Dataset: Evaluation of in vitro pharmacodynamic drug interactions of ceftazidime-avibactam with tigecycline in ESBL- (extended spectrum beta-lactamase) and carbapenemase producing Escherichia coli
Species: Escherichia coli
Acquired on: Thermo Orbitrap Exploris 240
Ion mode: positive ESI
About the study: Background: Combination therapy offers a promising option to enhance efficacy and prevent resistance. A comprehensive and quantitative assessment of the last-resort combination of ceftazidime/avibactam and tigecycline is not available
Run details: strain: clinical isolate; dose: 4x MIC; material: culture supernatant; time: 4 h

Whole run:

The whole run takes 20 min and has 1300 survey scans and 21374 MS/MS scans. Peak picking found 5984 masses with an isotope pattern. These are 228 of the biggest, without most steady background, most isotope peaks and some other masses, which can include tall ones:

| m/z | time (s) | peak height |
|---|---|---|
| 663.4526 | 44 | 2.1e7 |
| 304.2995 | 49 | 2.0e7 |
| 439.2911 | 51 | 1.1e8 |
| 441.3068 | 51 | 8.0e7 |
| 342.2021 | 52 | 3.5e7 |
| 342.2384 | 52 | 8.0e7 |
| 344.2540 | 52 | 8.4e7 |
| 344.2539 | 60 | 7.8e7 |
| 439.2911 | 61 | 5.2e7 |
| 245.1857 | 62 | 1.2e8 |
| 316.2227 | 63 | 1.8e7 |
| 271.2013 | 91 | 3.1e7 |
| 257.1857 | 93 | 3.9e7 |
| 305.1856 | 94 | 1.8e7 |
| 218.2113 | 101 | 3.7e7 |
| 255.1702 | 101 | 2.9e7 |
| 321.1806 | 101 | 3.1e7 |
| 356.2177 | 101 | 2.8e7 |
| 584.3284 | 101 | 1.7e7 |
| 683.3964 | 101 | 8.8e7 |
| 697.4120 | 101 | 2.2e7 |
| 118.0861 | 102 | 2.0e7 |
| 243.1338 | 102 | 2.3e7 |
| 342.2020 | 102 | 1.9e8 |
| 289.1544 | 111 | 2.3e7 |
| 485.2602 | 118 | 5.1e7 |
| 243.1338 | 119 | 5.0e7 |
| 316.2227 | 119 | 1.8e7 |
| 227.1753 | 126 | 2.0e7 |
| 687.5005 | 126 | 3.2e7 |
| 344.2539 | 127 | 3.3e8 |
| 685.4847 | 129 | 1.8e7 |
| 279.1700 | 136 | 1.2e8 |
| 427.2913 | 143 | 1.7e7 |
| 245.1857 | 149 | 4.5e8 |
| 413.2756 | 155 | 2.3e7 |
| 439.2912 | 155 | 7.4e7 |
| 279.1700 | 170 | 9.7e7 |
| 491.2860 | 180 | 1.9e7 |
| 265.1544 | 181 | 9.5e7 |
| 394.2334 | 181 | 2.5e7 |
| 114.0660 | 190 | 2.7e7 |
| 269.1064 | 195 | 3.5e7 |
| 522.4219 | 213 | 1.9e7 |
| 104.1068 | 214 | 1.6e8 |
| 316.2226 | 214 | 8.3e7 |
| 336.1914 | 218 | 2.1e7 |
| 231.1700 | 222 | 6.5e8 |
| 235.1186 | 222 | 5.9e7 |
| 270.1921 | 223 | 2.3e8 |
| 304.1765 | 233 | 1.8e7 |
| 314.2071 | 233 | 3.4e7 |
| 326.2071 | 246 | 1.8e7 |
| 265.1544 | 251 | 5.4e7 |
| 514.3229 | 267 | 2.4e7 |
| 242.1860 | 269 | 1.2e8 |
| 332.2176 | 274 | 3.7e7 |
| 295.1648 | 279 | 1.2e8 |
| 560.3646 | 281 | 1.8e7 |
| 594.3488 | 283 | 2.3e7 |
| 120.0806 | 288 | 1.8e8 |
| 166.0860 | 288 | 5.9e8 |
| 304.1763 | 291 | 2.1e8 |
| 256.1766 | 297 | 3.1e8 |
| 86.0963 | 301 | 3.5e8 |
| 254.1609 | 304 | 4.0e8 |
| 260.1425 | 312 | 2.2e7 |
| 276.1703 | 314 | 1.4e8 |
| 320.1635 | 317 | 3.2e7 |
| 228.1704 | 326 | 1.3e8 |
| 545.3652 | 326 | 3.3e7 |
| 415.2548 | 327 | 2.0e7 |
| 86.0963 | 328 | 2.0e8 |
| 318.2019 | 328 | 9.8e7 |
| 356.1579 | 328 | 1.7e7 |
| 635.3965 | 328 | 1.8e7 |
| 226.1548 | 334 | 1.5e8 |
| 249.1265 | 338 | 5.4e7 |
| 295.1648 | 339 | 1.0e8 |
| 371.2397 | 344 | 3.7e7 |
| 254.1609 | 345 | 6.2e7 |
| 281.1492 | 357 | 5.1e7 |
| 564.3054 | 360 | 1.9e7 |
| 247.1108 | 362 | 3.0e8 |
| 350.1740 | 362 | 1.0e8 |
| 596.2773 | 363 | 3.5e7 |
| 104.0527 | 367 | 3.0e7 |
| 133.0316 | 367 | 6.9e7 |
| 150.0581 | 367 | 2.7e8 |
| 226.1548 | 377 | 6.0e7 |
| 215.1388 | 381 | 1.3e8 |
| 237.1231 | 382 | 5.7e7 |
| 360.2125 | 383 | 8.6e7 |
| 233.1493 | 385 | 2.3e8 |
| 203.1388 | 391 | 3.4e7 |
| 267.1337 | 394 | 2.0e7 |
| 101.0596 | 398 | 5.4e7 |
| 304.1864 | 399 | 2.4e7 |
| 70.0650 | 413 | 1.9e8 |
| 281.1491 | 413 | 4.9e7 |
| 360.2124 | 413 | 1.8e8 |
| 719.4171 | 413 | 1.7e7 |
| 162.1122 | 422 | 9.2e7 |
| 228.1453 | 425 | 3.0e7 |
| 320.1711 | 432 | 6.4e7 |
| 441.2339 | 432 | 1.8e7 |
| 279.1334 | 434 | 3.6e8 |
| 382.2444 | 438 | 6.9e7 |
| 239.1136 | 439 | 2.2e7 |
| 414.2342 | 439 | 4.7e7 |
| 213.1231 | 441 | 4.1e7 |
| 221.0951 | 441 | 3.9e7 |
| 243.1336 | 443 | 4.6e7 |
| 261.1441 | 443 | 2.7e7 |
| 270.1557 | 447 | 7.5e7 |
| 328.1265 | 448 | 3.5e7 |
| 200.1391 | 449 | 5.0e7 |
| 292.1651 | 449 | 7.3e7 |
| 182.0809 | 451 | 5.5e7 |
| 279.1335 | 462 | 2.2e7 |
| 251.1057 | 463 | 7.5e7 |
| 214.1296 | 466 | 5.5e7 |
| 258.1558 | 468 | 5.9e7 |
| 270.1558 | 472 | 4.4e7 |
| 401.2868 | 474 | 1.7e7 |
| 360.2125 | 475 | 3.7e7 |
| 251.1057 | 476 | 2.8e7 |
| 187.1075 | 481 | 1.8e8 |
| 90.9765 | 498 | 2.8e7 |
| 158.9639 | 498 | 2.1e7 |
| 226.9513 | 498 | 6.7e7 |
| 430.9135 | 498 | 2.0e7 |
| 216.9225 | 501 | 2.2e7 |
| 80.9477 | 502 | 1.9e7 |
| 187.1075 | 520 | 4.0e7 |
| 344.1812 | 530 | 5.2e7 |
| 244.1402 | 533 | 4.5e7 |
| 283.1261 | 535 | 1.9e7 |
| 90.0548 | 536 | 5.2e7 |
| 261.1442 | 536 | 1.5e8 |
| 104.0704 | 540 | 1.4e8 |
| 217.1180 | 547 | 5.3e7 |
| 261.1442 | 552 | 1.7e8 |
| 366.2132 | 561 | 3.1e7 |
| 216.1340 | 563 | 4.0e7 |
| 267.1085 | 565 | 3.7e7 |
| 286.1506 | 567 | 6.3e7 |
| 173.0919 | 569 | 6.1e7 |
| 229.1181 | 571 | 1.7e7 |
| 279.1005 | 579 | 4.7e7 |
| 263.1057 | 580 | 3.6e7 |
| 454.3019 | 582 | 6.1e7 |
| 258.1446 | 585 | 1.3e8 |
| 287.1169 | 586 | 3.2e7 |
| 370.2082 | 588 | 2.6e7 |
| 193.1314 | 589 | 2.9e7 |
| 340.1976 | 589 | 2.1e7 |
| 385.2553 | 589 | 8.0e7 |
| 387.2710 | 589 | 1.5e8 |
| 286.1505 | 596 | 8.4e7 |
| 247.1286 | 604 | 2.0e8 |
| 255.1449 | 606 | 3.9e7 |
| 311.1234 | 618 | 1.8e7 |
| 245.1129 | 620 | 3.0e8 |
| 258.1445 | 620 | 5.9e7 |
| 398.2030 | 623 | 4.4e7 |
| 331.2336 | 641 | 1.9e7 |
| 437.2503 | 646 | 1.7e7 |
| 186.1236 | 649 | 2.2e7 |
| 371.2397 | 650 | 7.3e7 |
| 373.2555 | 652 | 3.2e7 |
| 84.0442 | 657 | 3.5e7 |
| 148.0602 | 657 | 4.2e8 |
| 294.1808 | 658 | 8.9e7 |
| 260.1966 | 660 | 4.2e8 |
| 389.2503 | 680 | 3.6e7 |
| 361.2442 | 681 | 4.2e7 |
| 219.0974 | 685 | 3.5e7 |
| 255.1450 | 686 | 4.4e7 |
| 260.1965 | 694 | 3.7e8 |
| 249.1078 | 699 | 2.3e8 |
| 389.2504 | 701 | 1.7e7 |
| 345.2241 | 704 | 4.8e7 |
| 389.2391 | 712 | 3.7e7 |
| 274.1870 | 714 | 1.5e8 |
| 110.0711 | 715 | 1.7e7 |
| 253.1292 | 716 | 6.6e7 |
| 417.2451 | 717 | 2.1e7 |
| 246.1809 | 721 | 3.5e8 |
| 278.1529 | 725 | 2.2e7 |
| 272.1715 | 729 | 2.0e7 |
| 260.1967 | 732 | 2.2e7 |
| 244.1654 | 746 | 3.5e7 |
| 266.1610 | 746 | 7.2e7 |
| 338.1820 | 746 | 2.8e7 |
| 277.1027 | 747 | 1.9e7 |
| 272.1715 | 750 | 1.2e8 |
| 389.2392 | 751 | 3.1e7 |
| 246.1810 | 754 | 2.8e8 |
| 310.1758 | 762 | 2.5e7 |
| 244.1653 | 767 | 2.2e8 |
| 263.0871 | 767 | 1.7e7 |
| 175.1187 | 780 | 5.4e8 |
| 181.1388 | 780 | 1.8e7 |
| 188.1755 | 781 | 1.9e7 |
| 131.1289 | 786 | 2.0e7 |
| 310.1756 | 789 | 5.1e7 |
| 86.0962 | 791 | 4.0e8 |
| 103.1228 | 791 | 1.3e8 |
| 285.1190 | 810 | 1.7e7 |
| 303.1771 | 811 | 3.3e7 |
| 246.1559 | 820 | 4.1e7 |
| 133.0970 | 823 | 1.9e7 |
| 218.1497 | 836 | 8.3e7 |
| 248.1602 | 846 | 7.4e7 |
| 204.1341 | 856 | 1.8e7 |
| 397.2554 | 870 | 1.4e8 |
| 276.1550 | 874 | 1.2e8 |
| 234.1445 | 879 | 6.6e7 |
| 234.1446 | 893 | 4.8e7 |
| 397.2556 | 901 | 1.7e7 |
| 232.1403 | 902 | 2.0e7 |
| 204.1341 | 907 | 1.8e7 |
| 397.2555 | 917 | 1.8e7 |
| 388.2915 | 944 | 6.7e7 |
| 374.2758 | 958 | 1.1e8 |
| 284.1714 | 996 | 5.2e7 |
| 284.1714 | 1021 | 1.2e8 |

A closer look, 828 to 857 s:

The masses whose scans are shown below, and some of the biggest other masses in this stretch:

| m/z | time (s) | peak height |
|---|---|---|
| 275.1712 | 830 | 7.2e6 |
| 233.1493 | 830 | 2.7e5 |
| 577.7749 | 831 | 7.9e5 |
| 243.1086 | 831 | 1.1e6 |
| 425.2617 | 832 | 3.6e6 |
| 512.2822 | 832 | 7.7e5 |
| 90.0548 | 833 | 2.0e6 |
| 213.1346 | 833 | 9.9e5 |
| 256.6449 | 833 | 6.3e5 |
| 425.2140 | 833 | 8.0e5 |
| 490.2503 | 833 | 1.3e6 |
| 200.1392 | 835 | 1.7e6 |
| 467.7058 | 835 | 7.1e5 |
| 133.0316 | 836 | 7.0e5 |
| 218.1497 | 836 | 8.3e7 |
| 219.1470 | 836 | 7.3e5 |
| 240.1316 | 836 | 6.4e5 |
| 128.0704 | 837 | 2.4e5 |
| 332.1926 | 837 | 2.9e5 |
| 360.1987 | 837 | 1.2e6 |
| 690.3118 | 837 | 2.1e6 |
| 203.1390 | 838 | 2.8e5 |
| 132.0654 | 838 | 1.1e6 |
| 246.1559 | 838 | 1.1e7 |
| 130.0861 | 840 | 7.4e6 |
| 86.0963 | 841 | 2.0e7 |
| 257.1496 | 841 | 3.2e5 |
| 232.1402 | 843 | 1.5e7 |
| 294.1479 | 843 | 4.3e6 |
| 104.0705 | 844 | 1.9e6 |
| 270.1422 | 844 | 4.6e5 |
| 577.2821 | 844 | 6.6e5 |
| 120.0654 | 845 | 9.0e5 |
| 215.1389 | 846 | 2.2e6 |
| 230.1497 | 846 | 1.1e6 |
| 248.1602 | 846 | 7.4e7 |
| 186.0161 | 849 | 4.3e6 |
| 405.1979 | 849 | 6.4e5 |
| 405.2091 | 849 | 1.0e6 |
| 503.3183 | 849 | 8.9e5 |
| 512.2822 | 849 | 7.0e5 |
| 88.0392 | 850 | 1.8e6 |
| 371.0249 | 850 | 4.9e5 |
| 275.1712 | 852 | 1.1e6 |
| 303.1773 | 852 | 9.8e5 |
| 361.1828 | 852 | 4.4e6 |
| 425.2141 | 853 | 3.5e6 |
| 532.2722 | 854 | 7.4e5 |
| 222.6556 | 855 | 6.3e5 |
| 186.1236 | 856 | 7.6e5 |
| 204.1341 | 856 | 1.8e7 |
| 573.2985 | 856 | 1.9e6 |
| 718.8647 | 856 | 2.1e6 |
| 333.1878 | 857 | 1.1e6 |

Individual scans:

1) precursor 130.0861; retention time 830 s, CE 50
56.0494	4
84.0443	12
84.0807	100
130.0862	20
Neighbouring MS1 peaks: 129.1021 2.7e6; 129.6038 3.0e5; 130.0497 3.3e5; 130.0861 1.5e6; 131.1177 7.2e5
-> The ion is C6H12NO2+. Likely class: Carboxylic acids and derivatives. Possibly formed in the source.
Assigned peaks: 84.0443 = C4H6NO+ loss of C2H6O | 84.0807 = C5H10N+ loss of CH2O2 | 130.0862 = precursor

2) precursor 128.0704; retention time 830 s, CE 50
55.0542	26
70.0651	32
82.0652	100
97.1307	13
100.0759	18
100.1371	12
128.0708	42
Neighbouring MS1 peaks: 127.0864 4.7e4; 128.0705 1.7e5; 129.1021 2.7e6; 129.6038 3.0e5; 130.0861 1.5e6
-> The ion is C6H10NO2+.
Assigned peaks: 55.0542 = C4H7+ loss of C2H3NO2 | 70.0651 = C4H8N+ loss of C2H2O2 | 82.0652 = C5H8N+ loss of CH2O2 | 100.0759 = C5H10NO+ loss of CO | 128.0708 = precursor

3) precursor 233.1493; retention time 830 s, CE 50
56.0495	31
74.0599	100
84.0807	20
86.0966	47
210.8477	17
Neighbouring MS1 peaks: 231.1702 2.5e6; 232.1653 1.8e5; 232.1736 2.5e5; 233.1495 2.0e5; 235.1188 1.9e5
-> Likely formula C10H20N2O4 ([M+H]+, ion C10H21N2O4+).
Assigned peaks: 56.0495 = C3H6N+ loss of C7H15NO4 | 74.0599 = C3H8NO+ loss of C7H13NO3 | 84.0807 = C5H10N+ loss of C5H11NO4 | 86.0966 = C5H12N+ loss of C5H9NO4

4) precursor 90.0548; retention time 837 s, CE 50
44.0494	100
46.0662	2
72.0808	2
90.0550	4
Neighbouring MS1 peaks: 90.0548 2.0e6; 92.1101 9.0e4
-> Likely formula C3H7NO2 ([M+H]+, ion C3H8NO2+).
Assigned peaks: 44.0494 = C2H6N+ loss of CH2O2 | 90.0550 = precursor

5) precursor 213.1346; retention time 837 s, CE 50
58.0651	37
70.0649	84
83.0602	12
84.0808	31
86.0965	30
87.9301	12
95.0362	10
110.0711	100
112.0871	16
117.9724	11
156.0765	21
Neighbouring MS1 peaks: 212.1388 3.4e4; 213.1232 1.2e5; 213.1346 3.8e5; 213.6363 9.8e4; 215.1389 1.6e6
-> Likely formula C9H16N4O2 ([M+H]+, ion C9H17N4O2+).
Assigned peaks: 58.0651 = C3H8N+ loss of C6H9N3O2 | 70.0649 = C4H8N+ loss of C5H9N3O2 | 83.0602 = C4H7N2+ loss of C5H10N2O2 | 84.0808 = C5H10N+ loss of C4H7N3O2 | 86.0965 = C5H12N+ loss of C4H5N3O2 | 110.0711 = C5H8N3+ loss of C4H9NO2 | 112.0871 = C5H10N3+ loss of C4H7NO2 | 156.0765 = C6H10N3O2+ loss of C3H7N

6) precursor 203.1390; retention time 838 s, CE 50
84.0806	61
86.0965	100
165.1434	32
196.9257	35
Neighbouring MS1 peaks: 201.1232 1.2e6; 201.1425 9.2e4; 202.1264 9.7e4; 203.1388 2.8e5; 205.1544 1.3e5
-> Likely formula C9H18N2O3 ([M+H]+, ion C9H19N2O3+).
Structure candidates for C9H18N2O3 [M+H]+, most likely first: Leu-ala, CC(C)CC(N)C(=O)NC(C)C(=O)O (0.15) | Ala-Ile, CCC(C)C(NC(=O)C(C)N)C(=O)O (0.03) | other (0.82)
Assigned peaks: 84.0806 = C5H10N+ loss of C4H9NO3 | 86.0965 = C5H12N+ loss of C4H7NO3

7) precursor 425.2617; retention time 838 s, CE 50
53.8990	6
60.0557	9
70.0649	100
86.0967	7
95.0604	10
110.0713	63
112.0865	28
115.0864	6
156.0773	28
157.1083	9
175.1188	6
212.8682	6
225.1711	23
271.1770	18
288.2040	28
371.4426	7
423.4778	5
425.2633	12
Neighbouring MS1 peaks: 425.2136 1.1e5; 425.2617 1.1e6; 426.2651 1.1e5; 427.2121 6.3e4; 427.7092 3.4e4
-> Comes out with scan 5, and the two masses fit one molecule, C9H16N4O2, as [M+H]+ there and [2M+H]+ here. From this scan alone: Tentatively CC(C)CC(NC(=O)C(N)CCCN=C(N)N)C(=O)NC(Cc1cnc[nH]1)C(=O)O or a related isomer (C18H32N8O4, [M+H]+).
Structure candidates for C18H32N8O4 [M+H]+, most likely first: CC(C)CC(NC(=O)C(N)CCCN=C(N)N)C(=O)NC(Cc1cnc[nH]1)C(=O)O (0.13) | CCC(C)C(NC(=O)C(N)CCCN=C(N)N)C(=O)NC(Cc1cnc[nH]1)C(=O)O (0.06) | other (0.81)
Assigned peaks: 70.0649 = C4H8N+ | 86.0967 = C5H12N+ | 95.0604 = C5H7N2+ | 110.0713 = C5H8N3+ | 112.0865 = C5H10N3+ | 115.0864 = C5H11N2O+ | 156.0773 = C6H10N3O2+ | 157.1083 = C6H13N4O+ | 175.1188 = C6H15N4O2+ | 225.1711 = C11H21N4O+ | 271.1770 = C12H23N4O3+ loss of C6H10N4O | 425.2633 = precursor

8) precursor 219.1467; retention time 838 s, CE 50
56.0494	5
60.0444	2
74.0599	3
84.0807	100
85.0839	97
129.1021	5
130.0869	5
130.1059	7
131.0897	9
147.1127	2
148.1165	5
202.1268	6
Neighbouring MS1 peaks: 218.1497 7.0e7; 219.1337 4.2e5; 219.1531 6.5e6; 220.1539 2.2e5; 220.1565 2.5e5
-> Fragments with one fitting formula: 84.0807 C5H10N+, 56.0494 C3H6N+. The spectrum may be mixed.

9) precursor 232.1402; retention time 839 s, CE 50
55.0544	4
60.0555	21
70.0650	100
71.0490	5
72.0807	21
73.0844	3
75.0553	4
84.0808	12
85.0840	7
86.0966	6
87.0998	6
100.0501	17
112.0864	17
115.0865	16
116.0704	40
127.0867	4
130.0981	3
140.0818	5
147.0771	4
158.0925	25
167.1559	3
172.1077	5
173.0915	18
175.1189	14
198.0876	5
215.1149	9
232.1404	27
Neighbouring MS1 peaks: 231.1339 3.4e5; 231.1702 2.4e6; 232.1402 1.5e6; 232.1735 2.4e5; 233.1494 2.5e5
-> Tentatively Gly-Arg, N=C(N)NCCCC(NC(=O)CN)C(=O)O or a related isomer (C8H17N5O3, [M+H]+).
Assigned peaks: 55.0544 = C4H7+ loss of C4H11N5O3 | 70.0650 = C4H8N+ loss of C4H10N4O3 | 71.0490 = C4H7O+ loss of C4H11N5O2 | 72.0807 = C4H10N+ loss of C4H8N4O3 | 84.0808 = C5H10N+ loss of C3H8N4O3 | 86.0966 = C5H12N+ loss of C3H6N4O3 | 100.0501 = C3H6N3O+ loss of C5H12N2O2 | 112.0864 = C5H10N3+ loss of C3H8N2O3 | 115.0865 = C5H11N2O+ loss of C3H7N3O2 | 116.0704 = C5H10NO2+ loss of C3H8N4O | 140.0818 = C6H10N3O+ loss of C2H8N2O2 | 158.0925 = C6H12N3O2+ loss of C2H6N2O | 172.1077 = C7H14N3O2+ loss of CH4N2O | 173.0915 = C7H13N2O3+ loss of CH5N3 | 175.1189 = C6H15N4O2+ loss of C2H3NO | 232.1404 = precursor

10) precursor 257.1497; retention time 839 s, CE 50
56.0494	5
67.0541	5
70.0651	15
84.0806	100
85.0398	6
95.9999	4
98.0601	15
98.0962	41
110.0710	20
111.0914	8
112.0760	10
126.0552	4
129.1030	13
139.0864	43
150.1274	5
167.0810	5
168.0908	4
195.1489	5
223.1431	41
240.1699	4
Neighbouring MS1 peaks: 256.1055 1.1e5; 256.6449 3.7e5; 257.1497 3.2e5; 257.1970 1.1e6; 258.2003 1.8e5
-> Likely formula C12H20N2O4 ([M+H]+, ion C12H21N2O4+). Likely class: Carboxylic acids and derivatives. A better scan would help confirm this. The spectrum may be mixed.
Structure candidates for C12H20N2O4 [M+H]+, most likely first: CCC(C)C(NC(=O)CN1CCCC1=O)C(=O)O (0.09) | CC(C)CC(NC(=O)C1CCCN1C=O)C(=O)O (in silico) (0.05) | CCC(C)C(NC(=O)C1CCCN1C=O)C(=O)O (in silico) (0.05) | CC(C)CC(NC(=O)CN1CCCC1=O)C(=O)O (0.03) | other (0.78)
Assigned peaks: 56.0494 = C3H6N+ | 67.0541 = C5H7+ loss of C7H14N2O4 | 70.0651 = C4H8N+ loss of C8H13NO4 | 84.0806 = C5H10N+ loss of C7H11NO4 | 85.0398 = C3H5N2O+ loss of C9H16O3 | 98.0601 = C5H8NO+ loss of C7H13NO3 | 98.0962 = C6H12N+ loss of C6H9NO4 | 111.0914 = C6H11N2+ loss of C6H10O4 | 112.0760 = C6H10NO+ loss of C6H11NO3 | 126.0552 = C6H8NO2+ loss of C6H13NO2 | 129.1030 = C6H13N2O+ loss of C6H8O3 | 139.0864 = C7H11N2O+ loss of C5H10O3 | 150.1274 = C10H16N+ loss of C2H5NO4 | 167.0810 = C8H11N2O2+ loss of C4H10O2 | 195.1489 = C11H19N2O+ loss of CH2O3

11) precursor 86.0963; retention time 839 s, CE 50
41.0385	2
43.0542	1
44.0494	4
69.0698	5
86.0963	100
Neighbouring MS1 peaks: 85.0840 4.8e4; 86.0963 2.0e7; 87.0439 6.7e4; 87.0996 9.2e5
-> Likely formula C5H11N ([M+H]+, ion C5H12N+).
Structure candidates for C5H11N [M+H]+, most likely first: pentan-2-imine, CCCC(C)=N (0.14) | 2-methylbutan-1-imine, CCC(C)C=N (0.03) | other (0.83)
Assigned peaks: 41.0385 = C3H5+ loss of C2H7N | 43.0542 = C3H7+ loss of C2H5N | 44.0494 = C2H6N+ loss of C3H6 | 69.0698 = C5H9+ loss of NH3 | 86.0963 = precursor

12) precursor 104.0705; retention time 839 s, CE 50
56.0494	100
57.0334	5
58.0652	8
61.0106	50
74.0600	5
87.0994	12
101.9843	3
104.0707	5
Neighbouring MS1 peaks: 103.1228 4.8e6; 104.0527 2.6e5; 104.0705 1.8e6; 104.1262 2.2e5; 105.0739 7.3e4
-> Likely formula C4H9NO2 ([M+H]+, ion C4H10NO2+).
Structure candidates for C4H9NO2 [M+H]+, most likely first: (3-aminooxetan-3-yl)methanol, NC1(CO)COC1 (0.11) | other (0.89)
Assigned peaks: 56.0494 = C3H6N+ loss of CH4O2 | 57.0334 = C3H5O+ loss of CH5NO | 58.0652 = C3H8N+ loss of CH2O2 | 74.0600 = C3H8NO+ loss of CH2O | 104.0707 = precursor

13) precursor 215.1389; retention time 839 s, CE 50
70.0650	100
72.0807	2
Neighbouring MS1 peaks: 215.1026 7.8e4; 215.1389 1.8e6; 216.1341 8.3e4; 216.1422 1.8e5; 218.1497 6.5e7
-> Likely H-Pro-Val-OH, CC(C)C(NC(=O)C1CCCN1)C(=O)O or a close isomer (C10H18N2O3, [M+H]+).
Assigned peaks: 70.0650 = C4H8N+ loss of C6H11NO3

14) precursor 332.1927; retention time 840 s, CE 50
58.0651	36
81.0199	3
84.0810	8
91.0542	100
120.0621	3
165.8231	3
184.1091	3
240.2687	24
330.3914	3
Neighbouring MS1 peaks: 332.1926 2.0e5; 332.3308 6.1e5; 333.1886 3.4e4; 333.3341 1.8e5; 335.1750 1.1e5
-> Fragments with one fitting formula: 91.0542 C7H7+, 84.0810 C5H10N+, 58.0651 C3H8N+. The spectrum may be mixed.

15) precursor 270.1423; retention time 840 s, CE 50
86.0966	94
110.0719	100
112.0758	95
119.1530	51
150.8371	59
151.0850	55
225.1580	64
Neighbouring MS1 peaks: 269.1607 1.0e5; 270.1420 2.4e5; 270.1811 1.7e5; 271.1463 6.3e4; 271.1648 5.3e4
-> Best ion formula, uncertain: C10H21N3NaO4+. A better scan would help confirm this.
Structure candidates for C10H21N3O4 [M+Na]+, most likely first: Lysyl threonine, CC(O)C(NC(=O)C(N)CCCCN)C(=O)O (0.10) | other (0.90)
Assigned peaks: 86.0966 = C5H12N+ loss of C5H9N2NaO4 | 110.0719 = C5H8N3+ | 112.0758 = C6H10NO+ loss of C4H11N2NaO3 | 151.0850 = C6H12N2NaO+ loss of C4H9NO3

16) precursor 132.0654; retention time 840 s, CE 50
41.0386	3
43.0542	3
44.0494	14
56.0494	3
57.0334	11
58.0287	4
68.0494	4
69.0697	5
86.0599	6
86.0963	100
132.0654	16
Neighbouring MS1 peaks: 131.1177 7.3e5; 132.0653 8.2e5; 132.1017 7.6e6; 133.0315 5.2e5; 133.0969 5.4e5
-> The ion is C5H10NO3+. Much of the strong signal is not assigned to this ion. The spectrum may be mixed.

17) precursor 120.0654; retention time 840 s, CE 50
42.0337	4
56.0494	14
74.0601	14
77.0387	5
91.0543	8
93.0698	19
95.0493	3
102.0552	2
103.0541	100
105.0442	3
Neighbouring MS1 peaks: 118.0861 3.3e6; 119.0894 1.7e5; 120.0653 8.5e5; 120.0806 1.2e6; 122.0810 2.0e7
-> The ion is C4H10NO3+. The spectrum may be mixed.

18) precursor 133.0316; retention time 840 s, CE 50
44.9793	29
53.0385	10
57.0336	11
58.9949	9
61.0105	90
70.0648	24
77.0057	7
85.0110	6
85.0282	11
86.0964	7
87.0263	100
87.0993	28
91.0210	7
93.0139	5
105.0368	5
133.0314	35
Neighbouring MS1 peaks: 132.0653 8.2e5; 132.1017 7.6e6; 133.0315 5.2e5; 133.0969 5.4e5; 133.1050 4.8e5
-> Mass differences fit CH2O2 to 87.0263. Fragments with one fitting formula: 85.0282 C4H5O2+, 57.0336 C3H5O+, 53.0385 C4H5+. The spectrum may be mixed.

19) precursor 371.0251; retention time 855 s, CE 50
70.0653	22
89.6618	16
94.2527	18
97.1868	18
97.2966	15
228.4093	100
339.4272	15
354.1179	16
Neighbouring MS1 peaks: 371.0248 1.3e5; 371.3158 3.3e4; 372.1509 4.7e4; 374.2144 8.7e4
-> Best ion formula, uncertain: C6H17N2O12P2+. A better scan would help confirm this. Much of the strong signal is not assigned to this ion.

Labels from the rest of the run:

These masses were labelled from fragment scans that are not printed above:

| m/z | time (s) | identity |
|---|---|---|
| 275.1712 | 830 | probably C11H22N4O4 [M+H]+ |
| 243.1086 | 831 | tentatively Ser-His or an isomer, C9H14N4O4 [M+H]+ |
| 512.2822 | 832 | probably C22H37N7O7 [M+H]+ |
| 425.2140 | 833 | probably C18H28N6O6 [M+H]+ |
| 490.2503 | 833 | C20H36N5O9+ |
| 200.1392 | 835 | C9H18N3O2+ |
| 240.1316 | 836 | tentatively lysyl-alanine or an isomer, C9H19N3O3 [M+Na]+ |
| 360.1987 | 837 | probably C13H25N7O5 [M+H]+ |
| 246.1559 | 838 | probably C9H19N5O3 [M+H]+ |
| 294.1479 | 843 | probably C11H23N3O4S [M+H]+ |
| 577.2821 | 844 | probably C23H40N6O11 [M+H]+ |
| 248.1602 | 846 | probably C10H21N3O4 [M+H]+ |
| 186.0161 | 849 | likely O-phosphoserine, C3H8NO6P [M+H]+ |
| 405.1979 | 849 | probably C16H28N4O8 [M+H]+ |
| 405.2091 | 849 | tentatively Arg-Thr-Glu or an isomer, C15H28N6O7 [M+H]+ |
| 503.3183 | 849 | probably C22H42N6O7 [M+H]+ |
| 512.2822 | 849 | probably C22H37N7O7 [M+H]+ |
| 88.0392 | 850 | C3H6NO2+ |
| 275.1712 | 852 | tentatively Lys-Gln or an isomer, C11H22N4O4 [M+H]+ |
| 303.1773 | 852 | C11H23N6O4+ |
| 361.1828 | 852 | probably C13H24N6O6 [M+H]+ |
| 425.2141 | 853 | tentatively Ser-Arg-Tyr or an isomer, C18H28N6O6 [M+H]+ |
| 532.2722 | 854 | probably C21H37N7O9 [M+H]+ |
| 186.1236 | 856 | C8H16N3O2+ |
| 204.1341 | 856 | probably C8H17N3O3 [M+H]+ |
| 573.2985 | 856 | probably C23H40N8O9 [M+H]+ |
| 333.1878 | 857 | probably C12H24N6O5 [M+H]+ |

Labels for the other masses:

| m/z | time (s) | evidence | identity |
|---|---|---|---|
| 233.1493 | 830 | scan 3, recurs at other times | probably C10H20N2O4 [M+H]+ (perhaps background, or a peak's tail) |
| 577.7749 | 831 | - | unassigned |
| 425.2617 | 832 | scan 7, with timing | tentatively CC(C)CC(NC(=O)C(N)CCCN=C(N)N)C(=O)NC(Cc1cnc[nH]1)C(=O)O or an isomer, C18H32N8O4 [M+H]+, though it may just be [2M+H]+ of the molecule that gives 213.1346 (C9H16N4O2) |
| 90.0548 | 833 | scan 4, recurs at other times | probably C3H7NO2 [M+H]+ (perhaps background, or a peak's tail) |
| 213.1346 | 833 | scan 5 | probably C9H16N4O2 [M+H]+ |
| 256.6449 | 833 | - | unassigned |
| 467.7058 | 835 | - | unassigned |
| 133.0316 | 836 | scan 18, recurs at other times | unassigned (perhaps background, or a peak's tail) |
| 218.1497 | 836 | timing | probably [M+H]+ of the molecule that gives 240.1316 (tentatively lysyl-alanine or an isomer) |
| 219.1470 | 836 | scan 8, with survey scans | probably an isotope peak of 218.1497 |
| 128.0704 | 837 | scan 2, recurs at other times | C6H10NO2+ (perhaps background, or a peak's tail) |
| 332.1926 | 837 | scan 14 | unassigned |
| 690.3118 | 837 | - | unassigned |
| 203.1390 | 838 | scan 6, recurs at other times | probably C9H18N2O3 [M+H]+ (perhaps background, or a peak's tail) |
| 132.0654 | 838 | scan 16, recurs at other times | probably C5H10NO3+ (the spectrum may be mixed) (perhaps background, or a peak's tail) |
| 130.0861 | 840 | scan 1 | C6H12NO2+ |
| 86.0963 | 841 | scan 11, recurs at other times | probably C5H11N [M+H]+ (perhaps background, or a peak's tail) |
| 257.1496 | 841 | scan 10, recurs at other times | probably C12H20N2O4 [M+H]+ (the spectrum may be mixed) (perhaps background, or a peak's tail) |
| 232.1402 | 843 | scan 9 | tentatively Gly-Arg or an isomer, C8H17N5O3 [M+H]+ |
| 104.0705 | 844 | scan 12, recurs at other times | probably C4H9NO2 [M+H]+ (perhaps background, or a peak's tail) |
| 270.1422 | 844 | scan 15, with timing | probably [M+Na]+ of the molecule that gives 248.1602 (C10H21N3O4) |
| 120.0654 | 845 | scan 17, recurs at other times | probably C4H10NO3+ (the spectrum may be mixed) (perhaps background, or a peak's tail) |
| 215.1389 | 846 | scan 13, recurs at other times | likely H-Pro-Val-OH or an isomer, C10H18N2O3 [M+H]+ (perhaps background, or a peak's tail) |
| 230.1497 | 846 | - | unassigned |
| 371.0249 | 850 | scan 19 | tentatively C6H17N2O12P2+ (the spectrum may be mixed) |
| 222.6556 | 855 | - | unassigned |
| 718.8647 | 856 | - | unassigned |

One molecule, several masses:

- At 836 s, 2 masses probably come from one molecule, tentatively lysyl-alanine or an isomer (C9H19N3O3): 240.1316 [M+Na]+ and 218.1497 [M+H]+.
- At 846 s, 2 masses probably come from one molecule, C10H21N3O4: 248.1602 [M+H]+ and 270.1422 [M+Na]+.